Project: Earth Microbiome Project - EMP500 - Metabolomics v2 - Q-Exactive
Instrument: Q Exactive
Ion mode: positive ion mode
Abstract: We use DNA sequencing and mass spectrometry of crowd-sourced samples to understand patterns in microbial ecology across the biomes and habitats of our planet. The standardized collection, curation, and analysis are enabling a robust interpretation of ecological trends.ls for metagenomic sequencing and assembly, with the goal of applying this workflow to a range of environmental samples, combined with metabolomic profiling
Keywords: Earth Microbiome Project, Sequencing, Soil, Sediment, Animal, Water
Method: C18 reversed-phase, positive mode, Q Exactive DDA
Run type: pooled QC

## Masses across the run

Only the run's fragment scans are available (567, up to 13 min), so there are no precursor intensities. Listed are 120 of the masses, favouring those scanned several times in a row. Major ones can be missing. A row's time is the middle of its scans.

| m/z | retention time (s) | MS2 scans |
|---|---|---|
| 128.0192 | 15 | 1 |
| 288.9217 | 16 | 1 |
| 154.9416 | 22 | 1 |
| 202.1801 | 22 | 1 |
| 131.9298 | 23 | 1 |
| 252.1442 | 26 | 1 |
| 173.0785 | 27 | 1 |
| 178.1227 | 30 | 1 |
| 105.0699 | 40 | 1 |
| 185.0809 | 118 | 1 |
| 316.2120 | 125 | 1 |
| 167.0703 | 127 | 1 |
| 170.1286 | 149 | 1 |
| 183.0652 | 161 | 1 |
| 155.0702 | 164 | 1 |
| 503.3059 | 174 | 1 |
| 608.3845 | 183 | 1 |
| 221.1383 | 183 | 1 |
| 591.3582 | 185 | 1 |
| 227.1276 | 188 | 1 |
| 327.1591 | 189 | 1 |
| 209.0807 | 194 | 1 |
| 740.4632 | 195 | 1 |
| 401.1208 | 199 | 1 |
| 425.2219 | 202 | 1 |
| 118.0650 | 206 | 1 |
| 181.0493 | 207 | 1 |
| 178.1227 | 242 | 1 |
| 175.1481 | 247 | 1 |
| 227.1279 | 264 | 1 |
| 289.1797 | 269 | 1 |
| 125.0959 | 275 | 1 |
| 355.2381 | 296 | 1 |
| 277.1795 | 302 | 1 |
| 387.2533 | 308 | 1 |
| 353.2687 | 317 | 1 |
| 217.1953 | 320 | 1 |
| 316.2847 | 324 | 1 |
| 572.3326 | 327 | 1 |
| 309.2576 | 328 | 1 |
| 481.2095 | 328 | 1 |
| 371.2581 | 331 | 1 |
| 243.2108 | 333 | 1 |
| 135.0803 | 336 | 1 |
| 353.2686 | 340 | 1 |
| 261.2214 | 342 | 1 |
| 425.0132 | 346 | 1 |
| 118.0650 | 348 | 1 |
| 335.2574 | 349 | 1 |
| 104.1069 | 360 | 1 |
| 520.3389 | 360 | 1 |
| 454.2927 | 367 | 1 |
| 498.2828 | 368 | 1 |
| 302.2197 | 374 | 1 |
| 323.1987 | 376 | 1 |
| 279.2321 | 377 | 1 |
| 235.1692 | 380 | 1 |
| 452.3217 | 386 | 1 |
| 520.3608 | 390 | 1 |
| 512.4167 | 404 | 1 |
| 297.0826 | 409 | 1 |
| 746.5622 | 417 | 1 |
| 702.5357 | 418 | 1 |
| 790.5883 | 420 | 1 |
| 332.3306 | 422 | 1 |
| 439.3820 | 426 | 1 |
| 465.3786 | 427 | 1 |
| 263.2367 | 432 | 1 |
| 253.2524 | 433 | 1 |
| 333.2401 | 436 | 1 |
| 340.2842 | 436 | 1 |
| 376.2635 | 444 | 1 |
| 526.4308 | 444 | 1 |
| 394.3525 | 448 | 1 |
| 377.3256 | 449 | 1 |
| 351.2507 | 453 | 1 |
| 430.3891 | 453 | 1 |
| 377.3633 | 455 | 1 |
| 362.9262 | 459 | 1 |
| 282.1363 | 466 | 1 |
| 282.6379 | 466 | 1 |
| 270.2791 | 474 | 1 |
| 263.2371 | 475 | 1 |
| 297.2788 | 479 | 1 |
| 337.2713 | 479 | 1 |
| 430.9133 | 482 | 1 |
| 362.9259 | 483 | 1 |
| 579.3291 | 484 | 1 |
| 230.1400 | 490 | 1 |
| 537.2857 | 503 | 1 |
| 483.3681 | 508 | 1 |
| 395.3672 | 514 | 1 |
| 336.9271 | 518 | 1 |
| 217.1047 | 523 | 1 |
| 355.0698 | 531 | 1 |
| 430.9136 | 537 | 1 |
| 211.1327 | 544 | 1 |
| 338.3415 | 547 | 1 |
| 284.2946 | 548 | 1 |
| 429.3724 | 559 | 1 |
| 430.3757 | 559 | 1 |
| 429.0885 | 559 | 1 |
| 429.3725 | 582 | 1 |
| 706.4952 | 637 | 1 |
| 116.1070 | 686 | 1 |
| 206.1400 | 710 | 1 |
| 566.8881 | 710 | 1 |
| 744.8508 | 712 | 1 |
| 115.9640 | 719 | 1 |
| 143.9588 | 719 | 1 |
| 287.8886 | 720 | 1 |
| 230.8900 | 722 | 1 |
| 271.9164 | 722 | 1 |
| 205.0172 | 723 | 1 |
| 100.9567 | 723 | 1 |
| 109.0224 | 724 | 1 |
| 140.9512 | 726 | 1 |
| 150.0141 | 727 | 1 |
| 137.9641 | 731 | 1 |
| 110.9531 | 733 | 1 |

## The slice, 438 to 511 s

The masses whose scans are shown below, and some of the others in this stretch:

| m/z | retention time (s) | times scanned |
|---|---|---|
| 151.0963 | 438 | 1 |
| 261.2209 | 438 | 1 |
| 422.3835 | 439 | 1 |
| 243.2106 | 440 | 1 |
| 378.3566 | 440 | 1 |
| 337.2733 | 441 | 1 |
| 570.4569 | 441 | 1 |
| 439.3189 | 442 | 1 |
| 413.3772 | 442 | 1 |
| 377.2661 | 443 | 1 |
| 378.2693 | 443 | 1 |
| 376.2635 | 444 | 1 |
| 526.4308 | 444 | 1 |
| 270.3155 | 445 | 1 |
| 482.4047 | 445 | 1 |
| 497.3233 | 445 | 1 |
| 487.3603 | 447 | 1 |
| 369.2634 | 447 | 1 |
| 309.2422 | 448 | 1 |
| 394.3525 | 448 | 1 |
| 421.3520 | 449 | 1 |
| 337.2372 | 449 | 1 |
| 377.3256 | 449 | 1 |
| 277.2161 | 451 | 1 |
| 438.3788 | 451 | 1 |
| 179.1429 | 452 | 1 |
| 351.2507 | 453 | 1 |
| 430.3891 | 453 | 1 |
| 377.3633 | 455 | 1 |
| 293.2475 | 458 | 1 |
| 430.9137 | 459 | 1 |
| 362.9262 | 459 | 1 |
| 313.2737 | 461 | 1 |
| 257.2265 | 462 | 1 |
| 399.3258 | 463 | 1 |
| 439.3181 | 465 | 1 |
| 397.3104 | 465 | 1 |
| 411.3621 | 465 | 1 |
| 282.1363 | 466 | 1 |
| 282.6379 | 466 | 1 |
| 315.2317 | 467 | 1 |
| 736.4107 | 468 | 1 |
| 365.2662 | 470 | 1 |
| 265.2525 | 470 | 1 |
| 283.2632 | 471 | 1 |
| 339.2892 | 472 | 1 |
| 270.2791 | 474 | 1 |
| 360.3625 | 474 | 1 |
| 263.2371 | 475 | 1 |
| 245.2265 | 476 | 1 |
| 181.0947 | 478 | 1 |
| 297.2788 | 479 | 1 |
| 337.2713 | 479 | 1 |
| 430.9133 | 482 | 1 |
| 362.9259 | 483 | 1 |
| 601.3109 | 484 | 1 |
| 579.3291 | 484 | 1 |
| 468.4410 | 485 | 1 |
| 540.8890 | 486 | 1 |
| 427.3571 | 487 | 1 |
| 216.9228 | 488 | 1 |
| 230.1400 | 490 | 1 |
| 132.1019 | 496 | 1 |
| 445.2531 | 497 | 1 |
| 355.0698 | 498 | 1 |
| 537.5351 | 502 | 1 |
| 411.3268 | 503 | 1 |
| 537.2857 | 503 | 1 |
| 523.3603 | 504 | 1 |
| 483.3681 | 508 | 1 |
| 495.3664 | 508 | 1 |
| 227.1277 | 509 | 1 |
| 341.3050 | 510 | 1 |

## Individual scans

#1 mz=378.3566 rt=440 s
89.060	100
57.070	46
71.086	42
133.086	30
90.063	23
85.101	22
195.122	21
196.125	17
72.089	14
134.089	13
Tentatively 2-[2-(2-pentadecoxyethoxy)ethoxy]ethanol, CCCCCCCCCCCCCCCOCCOCCOCCO or a related isomer (C21H44O4, [M+NH4]+). Likely class: Organooxygen compounds.
Peak formulas, by exact mass:
  m/z 85.101 C6H13+
  m/z 71.086 C5H11+
  m/z 57.070 C4H9+

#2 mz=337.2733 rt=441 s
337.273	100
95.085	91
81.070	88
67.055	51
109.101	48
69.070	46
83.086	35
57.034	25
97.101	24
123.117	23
Probably MG 18:2, C21H38O4, as [M+H-H2O]+.
Peak formulas, by exact mass:
  m/z 337.273 C21H37O3+ (precursor)
  m/z 123.117 C9H15+
  m/z 109.101 C8H13+
  m/z 97.101 C7H13+
  m/z 95.085 C7H11+
  m/z 83.086 C6H11+
  m/z 81.070 C6H9+
  m/z 69.070 C5H9+
  m/z 67.055 C5H7+
  m/z 57.034 C3H5O+

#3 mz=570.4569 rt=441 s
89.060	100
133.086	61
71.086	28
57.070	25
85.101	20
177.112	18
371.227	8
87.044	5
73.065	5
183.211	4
Tentatively CCCCCCCCCCCCCOCCOCCOCCOCCOCCOCCOCCOCCO or a related isomer (C29H60O9, [M+NH4]+). Likely class: Organooxygen compounds.
Peak formulas, by exact mass:
  m/z 371.227 C16H35O9+
  m/z 177.112 C8H17O4+
  m/z 133.086 C6H13O3+
  m/z 89.060 C4H9O2+
  m/z 87.044 C4H7O2+
  m/z 85.101 C6H13+
  m/z 73.065 C4H9O+
  m/z 71.086 C5H11+
  m/z 57.070 C4H9+
Possible structures for C29H60O9 [M+NH4]+ (probability):
  0.41 CCCCCCCCCCCCCOCCOCCOCCOCCOCCOCCOCCOCCO
  0.10 CC(C)CCCCCCCCCCOCCOCCOCCOCCOCCOCCOCCOCCO
  0.49 none of these

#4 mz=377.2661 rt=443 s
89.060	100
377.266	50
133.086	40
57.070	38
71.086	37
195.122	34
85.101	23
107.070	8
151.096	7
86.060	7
Probably MG 18:2, C21H38O4, as [M+Na]+. This ion alone may not settle the call.
Peak formulas, by exact mass:
  m/z 377.266 C21H38NaO4+ (precursor)
  m/z 151.096 C6H15O4+
  m/z 107.070 C4H11O3+
  m/z 85.101 C6H13+
  m/z 71.086 C5H11+
  m/z 57.070 C4H9+

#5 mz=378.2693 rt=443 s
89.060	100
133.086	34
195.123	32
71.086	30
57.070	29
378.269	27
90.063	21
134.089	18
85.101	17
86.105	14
By mass alone: 133.086 C6H13O3+, 89.060 C4H9O2+, 85.101 C6H13+, 71.086 C5H11+, 57.070 C4H9+.

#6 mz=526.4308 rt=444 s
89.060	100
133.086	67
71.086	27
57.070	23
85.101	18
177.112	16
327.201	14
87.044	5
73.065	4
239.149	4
Tentatively CCCCCCCCCCCCCOCCOCCOCCOCCOCCOCCOCCO or a related isomer (C27H56O8, [M+NH4]+).
Peak formulas, by exact mass:
  m/z 327.201 C14H31O8+
  m/z 87.044 C4H7O2+
  m/z 85.101 C6H13+
  m/z 71.086 C5H11+
  m/z 57.070 C4H9+

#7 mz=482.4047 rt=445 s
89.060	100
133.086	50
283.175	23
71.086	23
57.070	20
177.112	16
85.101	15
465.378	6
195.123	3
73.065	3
Ion C25H56NO7+, likely [M+NH4]+ of C25H52O7; structure open. Likely class: Organooxygen compounds.
Peak formulas, by exact mass:
  m/z 465.378 C25H53O7+ loss of NH3
  m/z 283.175 C12H27O7+
  m/z 85.101 C6H13+
  m/z 71.086 C5H11+
  m/z 57.070 C4H9+
Possible structures for C25H52O7 [M+NH4]+ (probability):
  0.28 CCCCCCCCCCCCCOCCOCCOCCOCCOCCOCCO
  0.06 CCCCCCCCCCCC(C)OCCOCCOCCOCCOCCOCCO (in silico)
  0.66 none of these

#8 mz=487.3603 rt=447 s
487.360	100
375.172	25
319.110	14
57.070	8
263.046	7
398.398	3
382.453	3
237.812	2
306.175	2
Appears at about the same time as scan 7, and the two masses fit one molecule, C25H52O7, as [M+NH4]+ there and [M+Na]+ here. That would make the ion C25H52NaO7+.

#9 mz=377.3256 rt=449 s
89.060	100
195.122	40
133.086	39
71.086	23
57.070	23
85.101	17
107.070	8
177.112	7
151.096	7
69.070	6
Tentatively 2-[2-[2-(2-tridecoxyethoxy)ethoxy]ethoxy]ethanol, CCCCCCCCCCCCCOCCOCCOCCOCCO or a related isomer (C21H44O5, [M+H]+). Likely class: Organooxygen compounds.
Peak formulas, by exact mass:
  m/z 195.122 C8H19O5+
  m/z 151.096 C6H15O4+
  m/z 107.070 C4H11O3+
  m/z 85.101 C6H13+
  m/z 71.086 C5H11+
  m/z 69.070 C5H9+
  m/z 57.070 C4H9+

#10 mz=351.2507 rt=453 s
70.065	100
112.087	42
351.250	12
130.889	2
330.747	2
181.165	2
By mass alone: 112.087 C5H10N3+, 70.065 C4H8N+. Candidate ion formulas, none certain: C17H31N6O2+, score 0.13.

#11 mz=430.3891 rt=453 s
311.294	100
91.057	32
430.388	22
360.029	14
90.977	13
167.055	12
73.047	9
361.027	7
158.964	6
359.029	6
Ion formula probably C25H52NO4+.
Peak formulas, by exact mass:
  m/z 430.388 C25H52NO4+ (precursor)
  m/z 311.294 C20H39O2+

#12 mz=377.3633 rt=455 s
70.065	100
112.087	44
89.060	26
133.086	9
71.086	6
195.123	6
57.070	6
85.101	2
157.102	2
By mass alone: 133.086 C6H13O3+, 112.087 C5H10N3+, 89.060 C4H9O2+, 71.086 C5H11+, 70.065 C4H8N+, 57.070 C4H9+. Candidate ion formulas, none certain: C23H45N4+, score 0.40.

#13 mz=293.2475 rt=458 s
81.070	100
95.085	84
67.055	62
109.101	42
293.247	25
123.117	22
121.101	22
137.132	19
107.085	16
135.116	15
A weak lead: FA 18:3 methyl ester, C19H32O2, [M+H]+.
Peak formulas, by exact mass:
  m/z 293.247 C19H33O2+ (precursor)
  m/z 137.132 C10H17+
  m/z 135.116 C10H15+
  m/z 123.117 C9H15+
  m/z 121.101 C9H13+
  m/z 109.101 C8H13+
  m/z 107.085 C8H11+
  m/z 95.085 C7H11+
  m/z 81.070 C6H9+
  m/z 67.055 C5H7+

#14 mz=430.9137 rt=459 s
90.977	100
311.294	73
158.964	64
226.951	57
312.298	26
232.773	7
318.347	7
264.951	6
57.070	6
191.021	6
Reads as salt cluster ion.

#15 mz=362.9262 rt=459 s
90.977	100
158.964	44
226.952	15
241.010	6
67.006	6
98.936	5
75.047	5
Reads as salt cluster ion.

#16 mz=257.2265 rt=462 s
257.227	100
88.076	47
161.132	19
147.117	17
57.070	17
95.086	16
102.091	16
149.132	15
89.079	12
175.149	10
Ion formula probably C19H29+.
Peak formulas, by exact mass:
  m/z 257.227 C19H29+ (precursor)
  m/z 175.149 C13H19+ loss of C6H10
  m/z 161.132 C12H17+ loss of C7H12
  m/z 149.132 C11H17+
  m/z 147.117 C11H15+
  m/z 95.086 C7H11+
  m/z 57.070 C4H9+
Possible structures (probability):
  0.11 Androstenol, CC12C=CCC1C1CCC3CC(O)CCC3(C)C1CC2 as [M+H-H2O]+
  0.04 CC12CCC3C(CCC4CCC(O)CC43C)C1CCC2O as [M+H-2H2O]+
  0.04 Androstane-3,17-diol, CC12CCC3C(CCC4CC(O)CCC43C)C1CCC2O as [M+H-2H2O]+
  0.81 none of these

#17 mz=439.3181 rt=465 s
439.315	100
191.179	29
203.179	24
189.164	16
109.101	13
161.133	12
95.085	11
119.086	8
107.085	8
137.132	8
Candidate ion formulas, none certain: C22H48O6P+, score 0.63; C24H43N2O5+, score 0.11. Top candidate: [M+H]+ of C22H47O6P. Under C22H48O6P+: fragments: 203.179 C15H23+, 191.179 C14H23+, 189.164 C14H21+, 161.133 C12H17+, 137.132 C10H17+, 119.086 C9H11+, 109.101 C8H13+, 107.085 C8H11+, 95.085 C7H11+.

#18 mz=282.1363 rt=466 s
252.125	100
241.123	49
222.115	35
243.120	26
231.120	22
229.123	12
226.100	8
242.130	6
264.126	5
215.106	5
Mass differences fit CH2O to 252.125, C2H4O2 to 222.115. Candidate ion formulas, none certain: C13H21N3O2P+, score 0.17.

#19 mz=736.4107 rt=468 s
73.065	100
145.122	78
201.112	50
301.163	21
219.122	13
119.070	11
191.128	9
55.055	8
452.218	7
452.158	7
Ion C35H62NO15+, likely [M+NH4]+ of C35H58O15; structure open.
Peak formulas, by exact mass:
  m/z 219.122 C10H19O5+
  m/z 201.112 C10H17O4+
  m/z 191.128 C9H19O4+
  m/z 145.122 C8H17O2+
  m/z 119.070 C5H11O3+
  m/z 73.065 C4H9O+
  m/z 55.055 C4H7+
Possible structures for C35H58O15 [M+NH4]+ (probability):
  0.22 CC(C)C(O)C(=O)OC(C(=O)OC(C(=O)OC(C(=O)OC(C(=O)OC(C(=O)OC(C(=O)O)C(C)C)C(C)C)C(C)C)C(C)C)C(C)C)C(C)C (in silico)
  0.78 none of these

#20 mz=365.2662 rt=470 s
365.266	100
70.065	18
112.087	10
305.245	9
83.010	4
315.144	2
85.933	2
Mass differences fit C2H4O2 to 305.245. By mass alone: 112.087 C5H10N3+, 70.065 C4H8N+. Candidate ion formulas, none certain: C18H33N6O2+, score 0.25.

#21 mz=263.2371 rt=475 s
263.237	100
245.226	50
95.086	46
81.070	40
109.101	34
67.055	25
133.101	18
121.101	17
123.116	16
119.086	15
Ion formula C18H31O+; adduct and structure open. Likely class: Fatty Acyls.
Peak formulas, by exact mass:
  m/z 263.237 C18H31O+ (precursor)
  m/z 245.226 C18H29+ loss of H2O
  m/z 133.101 C10H13+
  m/z 123.116 C9H15+
  m/z 121.101 C9H13+
  m/z 119.086 C9H11+
  m/z 109.101 C8H13+
  m/z 95.086 C7H11+
  m/z 81.070 C6H9+
  m/z 67.055 C5H7+

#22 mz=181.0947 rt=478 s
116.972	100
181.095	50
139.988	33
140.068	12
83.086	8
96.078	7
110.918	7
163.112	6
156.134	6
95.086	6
Ion formula probably C7H14N2NaO2+. Some main peaks are unassigned, so the spectrum may be mixed.

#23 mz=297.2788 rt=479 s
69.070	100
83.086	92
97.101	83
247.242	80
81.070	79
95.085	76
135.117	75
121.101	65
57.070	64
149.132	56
A weak lead: FA 18:1 methyl ester, C19H36O2, [M+H]+.
Peak formulas, by exact mass:
  m/z 247.242 C18H31+
  m/z 149.132 C11H17+
  m/z 135.117 C10H15+
  m/z 121.101 C9H13+
  m/z 97.101 C7H13+
  m/z 95.085 C7H11+
  m/z 83.086 C6H11+
  m/z 81.070 C6H9+
  m/z 69.070 C5H9+
  m/z 57.070 C4H9+

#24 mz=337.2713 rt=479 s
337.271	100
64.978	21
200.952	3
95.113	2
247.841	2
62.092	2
Ion formula C19H38NaO3+; adduct and structure open. This ion alone may not settle the call.

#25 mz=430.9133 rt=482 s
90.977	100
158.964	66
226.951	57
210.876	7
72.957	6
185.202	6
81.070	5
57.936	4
Reads as salt cluster ion.

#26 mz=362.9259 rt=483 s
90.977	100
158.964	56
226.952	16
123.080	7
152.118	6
Reads as salt cluster ion.

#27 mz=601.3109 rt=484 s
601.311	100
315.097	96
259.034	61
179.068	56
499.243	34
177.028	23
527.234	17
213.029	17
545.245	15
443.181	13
Ion C28H51NaO10P+, likely [M+Na]+ of C28H51O10P; structure open. This scan alone may not settle the call.
Peak formulas, by exact mass:
  m/z 601.311 C28H51NaO10P+ (precursor)
  m/z 499.243 C23H41NaO8P+
  m/z 443.181 C19H33NaO8P+
  m/z 315.097 C12H21NaO6P+
  m/z 259.034 C8H13NaO6P+
  m/z 213.029 C7H11NaO4P+
  m/z 179.068 C8H12NaO3+
  m/z 177.028 C4H11NaO4P+

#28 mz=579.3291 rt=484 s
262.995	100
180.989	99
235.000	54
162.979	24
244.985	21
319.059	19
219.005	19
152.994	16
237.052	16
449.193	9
Elutes with scan 27, and together they fit one molecule, C28H51O10P, as [M+Na]+ there and [M+H]+ here. So this ion is probably C28H52O10P+.
Peak formulas, by exact mass:
  m/z 449.193 C20H34O9P+
  m/z 262.995 C8H8O8P+
  m/z 244.985 C8H6O7P+
  m/z 237.052 C8H14O6P+
  m/z 235.000 C7H8O7P+
  m/z 219.005 C7H8O6P+
  m/z 180.989 C4H6O6P+
  m/z 162.979 C4H4O5P+
  m/z 152.994 C3H6O5P+
Possible structures for C28H51O10P [M+H]+ (probability):
  0.18 CCCCOC(=O)CC(C(=O)OCCCC)P(=O)(OCCCC)C(CC(=O)OCCCC)C(=O)OCCCC (in silico)
  0.82 none of these

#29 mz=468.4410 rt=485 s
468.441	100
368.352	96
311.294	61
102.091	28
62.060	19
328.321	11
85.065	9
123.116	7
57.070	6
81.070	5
[M+H]+ of C29H57NO3; probably CCCCCCCCCCCCCCCCCC(=O)OCCN1C(C)(C)CC(O)CC1(C)C or a near isomer. Likely class: Fatty Acyls.
Peak formulas, by exact mass:
  m/z 468.441 C29H58NO3+ (precursor)
  m/z 368.352 C23H46NO2+
  m/z 328.321 C20H42NO2+
  m/z 311.294 C20H39O2+
  m/z 123.116 C9H15+
  m/z 102.091 C5H12NO+
  m/z 85.065 C5H9O+
  m/z 81.070 C6H9+
  m/z 62.060 C2H8NO+
  m/z 57.070 C4H9+

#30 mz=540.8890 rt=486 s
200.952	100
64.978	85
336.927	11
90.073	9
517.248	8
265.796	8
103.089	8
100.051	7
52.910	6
Reads as inorganic or metal-containing ion.

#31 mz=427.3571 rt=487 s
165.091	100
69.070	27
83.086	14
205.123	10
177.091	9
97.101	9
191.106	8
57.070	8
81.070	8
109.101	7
Ion C29H47O2+, likely [M+H]+ of C29H46O2; structure open. Likely class: Prenol lipids.
Peak formulas, by exact mass:
  m/z 205.123 C13H17O2+
  m/z 191.106 C12H15O2+
  m/z 177.091 C11H13O2+
  m/z 165.091 C10H13O2+
  m/z 109.101 C8H13+
  m/z 97.101 C7H13+
  m/z 83.086 C6H11+
  m/z 81.070 C6H9+
  m/z 69.070 C5H9+
  m/z 57.070 C4H9+
Possible structures for C29H46O2 [M+H]+ (probability):
  0.49 CC(C)=CCCC(C)=CCCC(C)CCCC1(C)CCc2c(C)c(O)c(C)c(C)c2O1
  0.51 none of these

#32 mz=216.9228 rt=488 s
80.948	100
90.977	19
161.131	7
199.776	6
Reads as inorganic or metal-containing ion.

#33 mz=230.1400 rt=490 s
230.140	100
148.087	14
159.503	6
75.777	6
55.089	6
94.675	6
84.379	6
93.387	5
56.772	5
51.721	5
Ion formula C12H16N5+; adduct and structure open. This scan alone may not settle the call.

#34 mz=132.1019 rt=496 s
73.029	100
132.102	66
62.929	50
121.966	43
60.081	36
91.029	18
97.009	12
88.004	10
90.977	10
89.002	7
Ion C6H14NO2+, likely [M]+ of C6H14NO2; structure open.

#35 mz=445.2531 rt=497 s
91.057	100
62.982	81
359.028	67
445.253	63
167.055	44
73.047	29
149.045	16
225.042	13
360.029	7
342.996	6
Reads as siloxane background ion.

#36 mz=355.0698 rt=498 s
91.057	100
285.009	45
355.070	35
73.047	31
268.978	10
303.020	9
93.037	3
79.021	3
Reads as siloxane background ion.

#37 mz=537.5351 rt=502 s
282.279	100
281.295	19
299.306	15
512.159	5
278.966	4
[M+H]+ of C34H68N2O2; probably N-[2-(hexadecanoylamino)ethyl]hexadecanamide, CCCCCCCCCCCCCCCC(=O)NCCNC(=O)CCCCCCCCCCCCCCC or a near isomer. Likely class: Fatty Acyls.
Peak formulas, by exact mass:
  m/z 299.306 C18H39N2O+
  m/z 282.279 C18H36NO+
  m/z 281.295 C18H37N2+

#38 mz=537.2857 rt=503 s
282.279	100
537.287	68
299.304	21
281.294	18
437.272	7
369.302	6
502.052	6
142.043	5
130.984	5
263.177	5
Ion formula probably C33H37N4O3+. This scan alone may not settle the call.

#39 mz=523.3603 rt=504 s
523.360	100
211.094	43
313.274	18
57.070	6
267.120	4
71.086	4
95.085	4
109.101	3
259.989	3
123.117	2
Ion formula probably C28H52NaO7+.
Peak formulas, by exact mass:
  m/z 523.360 C28H52NaO7+ (precursor)
  m/z 313.274 C19H37O3+
  m/z 267.120 C12H20NaO5+
  m/z 211.094 C9H16NaO4+
  m/z 123.117 C9H15+
  m/z 109.101 C8H13+
  m/z 95.085 C7H11+
  m/z 71.086 C5H11+
  m/z 57.070 C4H9+

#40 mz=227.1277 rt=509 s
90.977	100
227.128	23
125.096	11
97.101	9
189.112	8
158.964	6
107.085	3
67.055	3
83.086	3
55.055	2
Ion formula C12H19O4+; adduct and structure open. This scan alone may not settle the call. Some main peaks are unassigned, so the spectrum may be mixed.

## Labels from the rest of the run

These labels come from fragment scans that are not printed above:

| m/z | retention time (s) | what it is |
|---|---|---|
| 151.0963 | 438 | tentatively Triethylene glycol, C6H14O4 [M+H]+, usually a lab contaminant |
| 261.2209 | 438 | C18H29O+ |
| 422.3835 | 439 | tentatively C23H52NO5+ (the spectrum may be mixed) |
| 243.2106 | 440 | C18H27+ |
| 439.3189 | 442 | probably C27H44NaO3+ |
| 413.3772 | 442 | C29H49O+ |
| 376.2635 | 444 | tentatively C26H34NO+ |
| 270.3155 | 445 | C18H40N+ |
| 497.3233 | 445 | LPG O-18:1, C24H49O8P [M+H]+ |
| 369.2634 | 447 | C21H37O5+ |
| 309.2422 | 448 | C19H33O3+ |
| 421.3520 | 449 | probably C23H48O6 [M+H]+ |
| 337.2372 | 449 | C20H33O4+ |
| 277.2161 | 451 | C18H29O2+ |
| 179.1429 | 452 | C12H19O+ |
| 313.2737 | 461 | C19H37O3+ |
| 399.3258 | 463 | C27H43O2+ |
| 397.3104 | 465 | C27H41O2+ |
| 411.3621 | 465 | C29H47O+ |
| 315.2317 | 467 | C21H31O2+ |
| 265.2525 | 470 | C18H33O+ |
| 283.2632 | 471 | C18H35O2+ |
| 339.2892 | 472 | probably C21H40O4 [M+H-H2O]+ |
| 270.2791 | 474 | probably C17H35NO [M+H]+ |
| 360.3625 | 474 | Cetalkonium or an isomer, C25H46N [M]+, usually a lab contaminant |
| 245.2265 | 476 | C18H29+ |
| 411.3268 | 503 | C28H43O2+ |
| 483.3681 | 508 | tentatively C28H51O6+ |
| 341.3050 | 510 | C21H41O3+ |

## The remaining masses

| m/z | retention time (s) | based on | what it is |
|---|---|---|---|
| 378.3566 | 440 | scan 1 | tentatively 2-[2-(2-pentadecoxyethoxy)ethoxy]ethanol or an isomer, C21H44O4 [M+NH4]+, usually a lab contaminant |
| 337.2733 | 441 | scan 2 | likely MG 18:2, C21H38O4 [M+H-H2O]+ |
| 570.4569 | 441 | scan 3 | tentatively CCCCCCCCCCCCCOCCOCCOCCOCCOCCOCCOCCOCCO or an isomer, C29H60O9 [M+NH4]+, usually a lab contaminant |
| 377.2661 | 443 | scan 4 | likely MG 18:2, C21H38O4 [M+Na]+ |
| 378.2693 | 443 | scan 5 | no label |
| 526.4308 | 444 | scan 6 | tentatively CCCCCCCCCCCCCOCCOCCOCCOCCOCCOCCOCCO or an isomer, C27H56O8 [M+NH4]+, usually a lab contaminant |
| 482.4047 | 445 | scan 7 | probably C25H52O7 [M+NH4]+, in a PEG-type series, so probably a contaminant |
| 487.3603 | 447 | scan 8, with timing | probably [M+Na]+ of the molecule that gives 482.4047 (C25H52O7), in a PEG-type series, so probably a contaminant |
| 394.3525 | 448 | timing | probably [M+NH4]+ of the molecule that gives 377.3256 (C21H44O5), usually a lab contaminant |
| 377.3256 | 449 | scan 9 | tentatively 2-[2-[2-(2-tridecoxyethoxy)ethoxy]ethoxy]ethanol or an isomer, C21H44O5 [M+H]+, usually a lab contaminant |
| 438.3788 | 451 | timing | probably [M+NH4]+ of the molecule that gives 421.3520 (C23H48O6) |
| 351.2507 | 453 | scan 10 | no label |
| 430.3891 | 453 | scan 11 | tentatively C25H52NO4+ |
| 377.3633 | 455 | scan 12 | no label |
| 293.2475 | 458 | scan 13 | tentatively FA 18:3 methyl ester, C19H32O2 [M+H]+ |
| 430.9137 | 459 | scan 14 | probably a salt cluster ion |
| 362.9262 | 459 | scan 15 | probably a salt cluster ion |
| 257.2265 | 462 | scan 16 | tentatively C19H29+ |
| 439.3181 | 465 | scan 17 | no label |
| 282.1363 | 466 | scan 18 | no label |
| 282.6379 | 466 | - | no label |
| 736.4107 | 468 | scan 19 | probably C35H58O15 [M+NH4]+ |
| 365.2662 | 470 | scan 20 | no label |
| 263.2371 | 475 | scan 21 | C18H31O+ |
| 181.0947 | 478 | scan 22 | tentatively C7H14N2NaO2+ (the spectrum may be mixed) |
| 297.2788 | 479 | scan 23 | tentatively FA 18:1 methyl ester, C19H36O2 [M+H]+ |
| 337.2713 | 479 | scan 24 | probably C19H38NaO3+ |
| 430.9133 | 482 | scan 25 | probably a salt cluster ion |
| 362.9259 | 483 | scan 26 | probably a salt cluster ion |
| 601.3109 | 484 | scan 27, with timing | probably [M+Na]+ of the molecule that gives 579.3291 (C28H51O10P) |
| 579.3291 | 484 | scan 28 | probably C28H51O10P [M+H]+ |
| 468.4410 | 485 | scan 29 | likely CCCCCCCCCCCCCCCCCC(=O)OCCN1C(C)(C)CC(O)CC1(C)C or an isomer, C29H57NO3 [M+H]+, usually a lab contaminant |
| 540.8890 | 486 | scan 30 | probably an inorganic or metal-containing ion |
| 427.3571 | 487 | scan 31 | probably C29H46O2 [M+H]+ |
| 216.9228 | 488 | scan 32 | probably an inorganic or metal-containing ion |
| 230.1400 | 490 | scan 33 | probably C12H16N5+ |
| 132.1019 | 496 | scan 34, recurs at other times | probably C6H14NO2 [M]+ (perhaps background, or a peak's tail) |
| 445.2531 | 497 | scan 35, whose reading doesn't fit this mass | no label |
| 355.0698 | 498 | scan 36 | probably a siloxane background ion |
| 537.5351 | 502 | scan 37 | likely N-[2-(hexadecanoylamino)ethyl]hexadecanamide or an isomer, C34H68N2O2 [M+H]+, usually a lab contaminant |
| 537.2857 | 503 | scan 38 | tentatively C33H37N4O3+ |
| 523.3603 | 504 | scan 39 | tentatively C28H52NaO7+ |
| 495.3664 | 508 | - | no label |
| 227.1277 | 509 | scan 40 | probably C12H19O4+ (the spectrum may be mixed) |

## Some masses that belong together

- At 445 s, 2 masses probably come from one molecule, C25H52O7, in a PEG-type series, so probably a contaminant: 482.4047 [M+NH4]+ and 487.3603 [M+Na]+.
- At 449 s, 2 masses probably come from one molecule, C23H48O6: 421.3520 [M+H]+ and 438.3788 [M+NH4]+.
- At 449 s, 2 masses probably come from one molecule, tentatively 2-[2-[2-(2-tridecoxyethoxy)ethoxy]ethoxy]ethanol or an isomer (C21H44O5), usually a lab contaminant: 377.3256 [M+H]+ and 394.3525 [M+NH4]+.
- At 484 s, 2 masses probably come from one molecule, C28H51O10P: 579.3291 [M+H]+ and 601.3109 [M+Na]+.